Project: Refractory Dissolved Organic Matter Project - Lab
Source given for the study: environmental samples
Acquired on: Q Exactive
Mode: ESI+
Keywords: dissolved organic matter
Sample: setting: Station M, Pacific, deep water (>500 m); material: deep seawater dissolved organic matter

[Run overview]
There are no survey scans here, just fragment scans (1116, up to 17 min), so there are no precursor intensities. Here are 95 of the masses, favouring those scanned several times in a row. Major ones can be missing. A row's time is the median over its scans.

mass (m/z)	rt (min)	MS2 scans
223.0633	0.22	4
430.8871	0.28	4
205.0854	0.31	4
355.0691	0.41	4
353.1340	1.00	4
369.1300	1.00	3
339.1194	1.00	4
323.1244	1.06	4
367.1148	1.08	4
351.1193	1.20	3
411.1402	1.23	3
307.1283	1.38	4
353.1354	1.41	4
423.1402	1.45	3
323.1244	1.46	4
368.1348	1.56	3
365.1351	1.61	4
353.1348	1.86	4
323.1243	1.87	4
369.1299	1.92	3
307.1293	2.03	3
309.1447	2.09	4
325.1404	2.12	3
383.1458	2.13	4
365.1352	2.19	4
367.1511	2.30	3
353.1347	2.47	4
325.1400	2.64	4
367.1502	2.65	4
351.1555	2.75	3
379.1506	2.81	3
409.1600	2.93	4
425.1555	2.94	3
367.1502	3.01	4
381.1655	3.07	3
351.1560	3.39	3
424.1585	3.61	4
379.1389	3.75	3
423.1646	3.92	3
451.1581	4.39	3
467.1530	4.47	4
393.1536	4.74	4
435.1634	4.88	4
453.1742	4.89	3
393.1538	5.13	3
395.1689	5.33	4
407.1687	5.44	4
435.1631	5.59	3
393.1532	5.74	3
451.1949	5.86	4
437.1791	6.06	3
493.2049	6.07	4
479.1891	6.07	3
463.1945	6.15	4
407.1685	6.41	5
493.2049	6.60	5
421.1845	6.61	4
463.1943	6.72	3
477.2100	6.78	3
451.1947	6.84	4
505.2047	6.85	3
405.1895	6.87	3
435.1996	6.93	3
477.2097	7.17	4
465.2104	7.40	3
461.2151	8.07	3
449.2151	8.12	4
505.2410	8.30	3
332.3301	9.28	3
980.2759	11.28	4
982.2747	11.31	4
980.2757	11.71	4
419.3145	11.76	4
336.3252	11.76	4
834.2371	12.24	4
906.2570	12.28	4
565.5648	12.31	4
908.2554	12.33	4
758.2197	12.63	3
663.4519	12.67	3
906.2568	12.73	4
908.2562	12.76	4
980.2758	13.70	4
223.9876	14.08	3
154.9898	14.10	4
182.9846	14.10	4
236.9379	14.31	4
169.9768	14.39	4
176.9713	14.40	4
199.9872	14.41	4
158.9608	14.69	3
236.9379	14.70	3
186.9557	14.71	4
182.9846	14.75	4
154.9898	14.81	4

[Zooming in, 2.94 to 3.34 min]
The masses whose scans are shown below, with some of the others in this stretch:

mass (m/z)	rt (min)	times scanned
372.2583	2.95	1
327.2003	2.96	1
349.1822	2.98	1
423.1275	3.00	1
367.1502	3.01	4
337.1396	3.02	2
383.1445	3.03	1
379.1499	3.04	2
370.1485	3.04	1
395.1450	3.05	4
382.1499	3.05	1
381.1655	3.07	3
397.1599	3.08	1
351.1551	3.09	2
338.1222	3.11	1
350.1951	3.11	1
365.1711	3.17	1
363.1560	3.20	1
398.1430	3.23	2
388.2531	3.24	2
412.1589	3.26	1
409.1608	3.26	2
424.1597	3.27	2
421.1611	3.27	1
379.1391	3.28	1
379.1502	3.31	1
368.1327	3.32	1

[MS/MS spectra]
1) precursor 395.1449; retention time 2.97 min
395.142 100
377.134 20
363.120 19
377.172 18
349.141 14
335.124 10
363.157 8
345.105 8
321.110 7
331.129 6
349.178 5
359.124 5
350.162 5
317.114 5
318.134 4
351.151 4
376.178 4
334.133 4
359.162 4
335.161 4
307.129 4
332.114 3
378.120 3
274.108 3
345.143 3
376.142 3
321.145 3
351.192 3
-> Tentative composition C21H24NaO6+. A better scan would help confirm this.

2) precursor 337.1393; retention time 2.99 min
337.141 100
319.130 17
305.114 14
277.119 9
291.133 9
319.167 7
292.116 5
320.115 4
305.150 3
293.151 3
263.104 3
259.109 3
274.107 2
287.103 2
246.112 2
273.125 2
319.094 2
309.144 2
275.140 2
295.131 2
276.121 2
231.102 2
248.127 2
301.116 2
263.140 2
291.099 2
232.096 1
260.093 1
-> Formula candidates: C14H26O7P+ 0.53; C19H22NaO4+ 0.15. The first would be C14H25O7P as [M+H]+. Under C14H26O7P+: fragments: 319.130 C14H24O6P+, 309.144 C13H26O6P+, 305.114 C13H22O6P+, 291.133 C13H24O5P+, 287.103 C13H20O5P+, 277.119 C12H22O5P+, 275.140 C13H24O4P+, 263.140 C12H24O4P+, 263.104 C11H20O5P+, 259.109 C12H20O4P+. Losses from the precursor: CO to 309.144, CH2O2 to 291.133, C2H4O2 to 277.119.

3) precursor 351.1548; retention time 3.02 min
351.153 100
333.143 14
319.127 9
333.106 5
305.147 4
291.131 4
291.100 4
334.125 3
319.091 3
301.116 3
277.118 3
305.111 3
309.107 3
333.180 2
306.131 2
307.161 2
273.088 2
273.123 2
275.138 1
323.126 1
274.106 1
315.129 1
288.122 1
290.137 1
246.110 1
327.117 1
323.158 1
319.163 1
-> Tentative composition C17H23N2O6+. Estimated probability 0.75.
Assigned peaks: m/z 273.123 C15H17N2O3+ loss of C2H6O3; m/z 274.106 C15H16NO4+ loss of C2H7NO2; m/z 275.138 C15H19N2O3+ loss of C2H4O3; m/z 288.122 C16H18NO4+ loss of CH5NO2; m/z 290.137 C16H20NO4+ loss of CH3NO2; m/z 301.116 C16H17N2O4+; m/z 305.111 C15H17N2O5+ loss of C2H6O; m/z 305.147 C16H21N2O4+ loss of CH2O2; m/z 306.131 C16H20NO5+ loss of CH3NO; m/z 309.107 C14H17N2O6+ loss of C3H6; m/z 319.127 C16H19N2O5+ loss of CH4O; m/z 323.158 C16H23N2O5+ loss of CO; m/z 333.143 C17H21N2O5+ loss of H2O; m/z 351.153 precursor

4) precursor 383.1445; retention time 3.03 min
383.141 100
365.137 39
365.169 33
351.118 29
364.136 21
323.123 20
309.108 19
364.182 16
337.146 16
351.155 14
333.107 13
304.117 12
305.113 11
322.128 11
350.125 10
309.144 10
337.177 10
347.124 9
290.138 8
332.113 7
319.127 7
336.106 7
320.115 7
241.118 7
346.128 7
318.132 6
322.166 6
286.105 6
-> Losses from the precursor: CH4O to 351.118, C2H4O2 to 323.123, CH2O2 + H2O to 319.127, C2H2O3 to 309.144.

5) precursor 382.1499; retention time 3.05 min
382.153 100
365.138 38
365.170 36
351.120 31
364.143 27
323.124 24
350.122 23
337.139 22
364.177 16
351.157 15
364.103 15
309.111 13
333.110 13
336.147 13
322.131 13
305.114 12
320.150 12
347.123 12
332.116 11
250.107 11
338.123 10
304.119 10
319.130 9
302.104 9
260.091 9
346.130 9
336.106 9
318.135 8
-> Likely metal adduct ion. A better scan would help confirm this. Estimated probability 0.71.

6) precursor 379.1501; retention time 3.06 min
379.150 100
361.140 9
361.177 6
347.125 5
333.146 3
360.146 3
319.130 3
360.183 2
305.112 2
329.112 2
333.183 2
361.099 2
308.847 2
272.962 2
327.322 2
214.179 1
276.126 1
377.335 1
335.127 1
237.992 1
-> Tentative composition C21H24NaO5+. A better scan would help confirm this.

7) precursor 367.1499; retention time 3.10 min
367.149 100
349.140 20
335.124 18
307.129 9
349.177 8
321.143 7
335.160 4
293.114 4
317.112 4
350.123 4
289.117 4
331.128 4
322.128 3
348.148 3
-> Tentative composition C20H24NaO5+. A better scan would help confirm this. Estimated probability 0.82.
Assigned peaks: m/z 293.114 C17H18NaO3+ loss of C3H6O2; m/z 307.129 C18H20NaO3+ loss of C2H4O2; m/z 335.124 C19H20NaO4+ loss of CH4O; m/z 349.140 C20H22NaO4+ loss of H2O; m/z 367.149 precursor

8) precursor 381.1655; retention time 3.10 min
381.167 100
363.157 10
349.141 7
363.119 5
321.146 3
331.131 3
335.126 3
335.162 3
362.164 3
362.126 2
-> Tentative composition C21H26NaO5+. A better scan would help confirm this.

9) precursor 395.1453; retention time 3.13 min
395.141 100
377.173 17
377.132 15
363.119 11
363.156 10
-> Likely formula C21H24O6 ([M+Na]+, ion C21H24NaO6+).

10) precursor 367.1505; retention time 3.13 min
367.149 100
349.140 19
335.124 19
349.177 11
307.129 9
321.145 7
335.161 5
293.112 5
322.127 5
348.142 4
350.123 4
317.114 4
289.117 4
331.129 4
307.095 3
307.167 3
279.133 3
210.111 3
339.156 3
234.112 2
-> Tentative composition C20H24NaO5+. A better scan would help confirm this. Estimated probability 0.84.
Assigned peaks: m/z 307.129 C18H20NaO3+ loss of C2H4O2; m/z 321.145 C19H22NaO3+ loss of CH2O2; m/z 335.124 C19H20NaO4+ loss of CH4O; m/z 339.156 C19H24NaO4+ loss of CO; m/z 349.140 C20H22NaO4+ loss of H2O; m/z 367.149 precursor

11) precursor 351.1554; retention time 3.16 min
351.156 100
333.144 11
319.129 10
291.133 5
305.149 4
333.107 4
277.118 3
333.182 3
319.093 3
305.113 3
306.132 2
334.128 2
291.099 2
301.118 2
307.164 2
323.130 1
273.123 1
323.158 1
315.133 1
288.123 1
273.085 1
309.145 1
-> Likely metal adduct ion. Estimated probability 0.54.

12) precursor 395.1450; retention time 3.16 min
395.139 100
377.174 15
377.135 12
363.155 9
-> Tentative composition C21H24NaO6+.

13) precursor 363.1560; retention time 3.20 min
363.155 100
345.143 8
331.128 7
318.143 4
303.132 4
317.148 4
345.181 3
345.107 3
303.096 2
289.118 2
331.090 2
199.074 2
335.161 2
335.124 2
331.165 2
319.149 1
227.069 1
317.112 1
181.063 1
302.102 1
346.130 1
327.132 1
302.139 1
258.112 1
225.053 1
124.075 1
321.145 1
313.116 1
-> Tentative composition C19H19N6O2+. A better scan would help confirm this. Estimated probability 0.70.
Assigned peaks: m/z 124.075 C7H10NO+; m/z 181.063 C13H9O+; m/z 199.074 C13H11O2+; m/z 225.053 C12H7N3O2+•; m/z 289.118 C16H13N6+ loss of C3H6O2; m/z 302.102 C17H12N5O+ loss of C2H7NO; m/z 302.139 C18H16N5+ loss of CH3NO2; m/z 303.096 C16H11N6O+ loss of C3H8O; m/z 317.112 C17H13N6O+ loss of C2H6O; m/z 317.148 C18H17N6+ loss of CH2O2; m/z 321.145 C17H17N6O+ loss of C2H2O; m/z 327.132 C19H15N6+ loss of 2 H2O; m/z 331.128 C18H15N6O+ loss of CH4O; m/z 335.124 C17H15N6O2+ loss of C2H4; m/z 335.161 C18H19N6O+ loss of CO; m/z 345.143 C19H17N6O+ loss of H2O; m/z 363.155 precursor

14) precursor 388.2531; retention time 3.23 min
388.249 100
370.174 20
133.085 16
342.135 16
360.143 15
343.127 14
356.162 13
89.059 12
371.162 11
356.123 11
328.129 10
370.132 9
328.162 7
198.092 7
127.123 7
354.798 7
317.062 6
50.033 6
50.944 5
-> Tentative composition C16H38NO9+. A better scan would help confirm this.

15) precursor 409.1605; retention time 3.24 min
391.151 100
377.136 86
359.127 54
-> Tentative composition C22H26NaO6+.

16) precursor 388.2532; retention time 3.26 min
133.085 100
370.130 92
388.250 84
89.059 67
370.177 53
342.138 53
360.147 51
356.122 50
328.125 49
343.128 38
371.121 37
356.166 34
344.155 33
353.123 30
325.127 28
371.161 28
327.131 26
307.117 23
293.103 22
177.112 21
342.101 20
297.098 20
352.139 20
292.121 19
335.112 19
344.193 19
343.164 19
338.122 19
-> Tentatively Octaethylene glycol, OCCOCCOCCOCCOCCOCCOCCOCCO (C16H34O9, [M+NH4]+).

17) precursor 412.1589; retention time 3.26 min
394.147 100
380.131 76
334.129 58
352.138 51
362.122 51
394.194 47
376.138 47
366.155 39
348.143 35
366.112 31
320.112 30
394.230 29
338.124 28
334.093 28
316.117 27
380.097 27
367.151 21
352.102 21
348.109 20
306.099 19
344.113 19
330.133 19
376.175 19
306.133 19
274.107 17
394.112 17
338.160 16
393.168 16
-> Tentative composition C19H26NO9+. A better scan would help confirm this.

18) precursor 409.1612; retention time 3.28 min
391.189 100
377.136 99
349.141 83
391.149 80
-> Composition C22H26NaO6+; not identified further.

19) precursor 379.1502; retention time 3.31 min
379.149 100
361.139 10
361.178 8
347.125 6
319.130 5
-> Tentative composition C21H24NaO5+. Estimated probability 0.53.
Assigned peaks: m/z 361.139 C21H22NaO4+ loss of H2O; m/z 379.149 precursor

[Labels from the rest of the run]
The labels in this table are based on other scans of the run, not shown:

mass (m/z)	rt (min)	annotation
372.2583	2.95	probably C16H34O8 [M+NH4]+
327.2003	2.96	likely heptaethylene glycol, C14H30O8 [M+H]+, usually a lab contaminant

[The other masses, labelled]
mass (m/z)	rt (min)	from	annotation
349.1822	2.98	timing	probably [M+Na]+ of the molecule that gives 327.2003 (likely heptaethylene glycol), usually a lab contaminant
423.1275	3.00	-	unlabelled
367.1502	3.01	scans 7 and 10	tentatively C20H24NaO5+
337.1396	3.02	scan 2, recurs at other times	unlabelled (perhaps background, or a peak's tail)
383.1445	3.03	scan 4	unlabelled
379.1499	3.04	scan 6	tentatively C21H24NaO5+
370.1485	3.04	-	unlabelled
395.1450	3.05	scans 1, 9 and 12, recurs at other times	probably C21H24O6 [M+Na]+ (perhaps background, or a peak's tail)
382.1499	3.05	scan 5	probably a metal adduct ion
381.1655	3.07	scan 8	tentatively C21H26NaO5+
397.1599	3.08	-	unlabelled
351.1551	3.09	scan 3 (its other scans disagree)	tentatively C17H23N2O6+
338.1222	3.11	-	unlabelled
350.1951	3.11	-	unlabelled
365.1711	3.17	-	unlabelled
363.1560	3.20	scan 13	tentatively C19H19N6O2+
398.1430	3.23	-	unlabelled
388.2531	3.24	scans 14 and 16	tentatively Octaethylene glycol, C16H34O9 [M+NH4]+, usually a lab contaminant
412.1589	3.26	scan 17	tentatively C19H26NO9+
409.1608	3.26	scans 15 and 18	tentatively C22H26NaO6+
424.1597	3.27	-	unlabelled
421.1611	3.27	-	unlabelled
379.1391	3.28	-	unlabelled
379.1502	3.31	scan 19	tentatively C21H24NaO5+
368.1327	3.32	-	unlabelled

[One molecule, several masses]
- At 2.96 min, 2 masses probably come from one molecule, likely heptaethylene glycol (C14H30O8), usually a lab contaminant: 327.2003 [M+H]+ and 349.1822 [M+Na]+.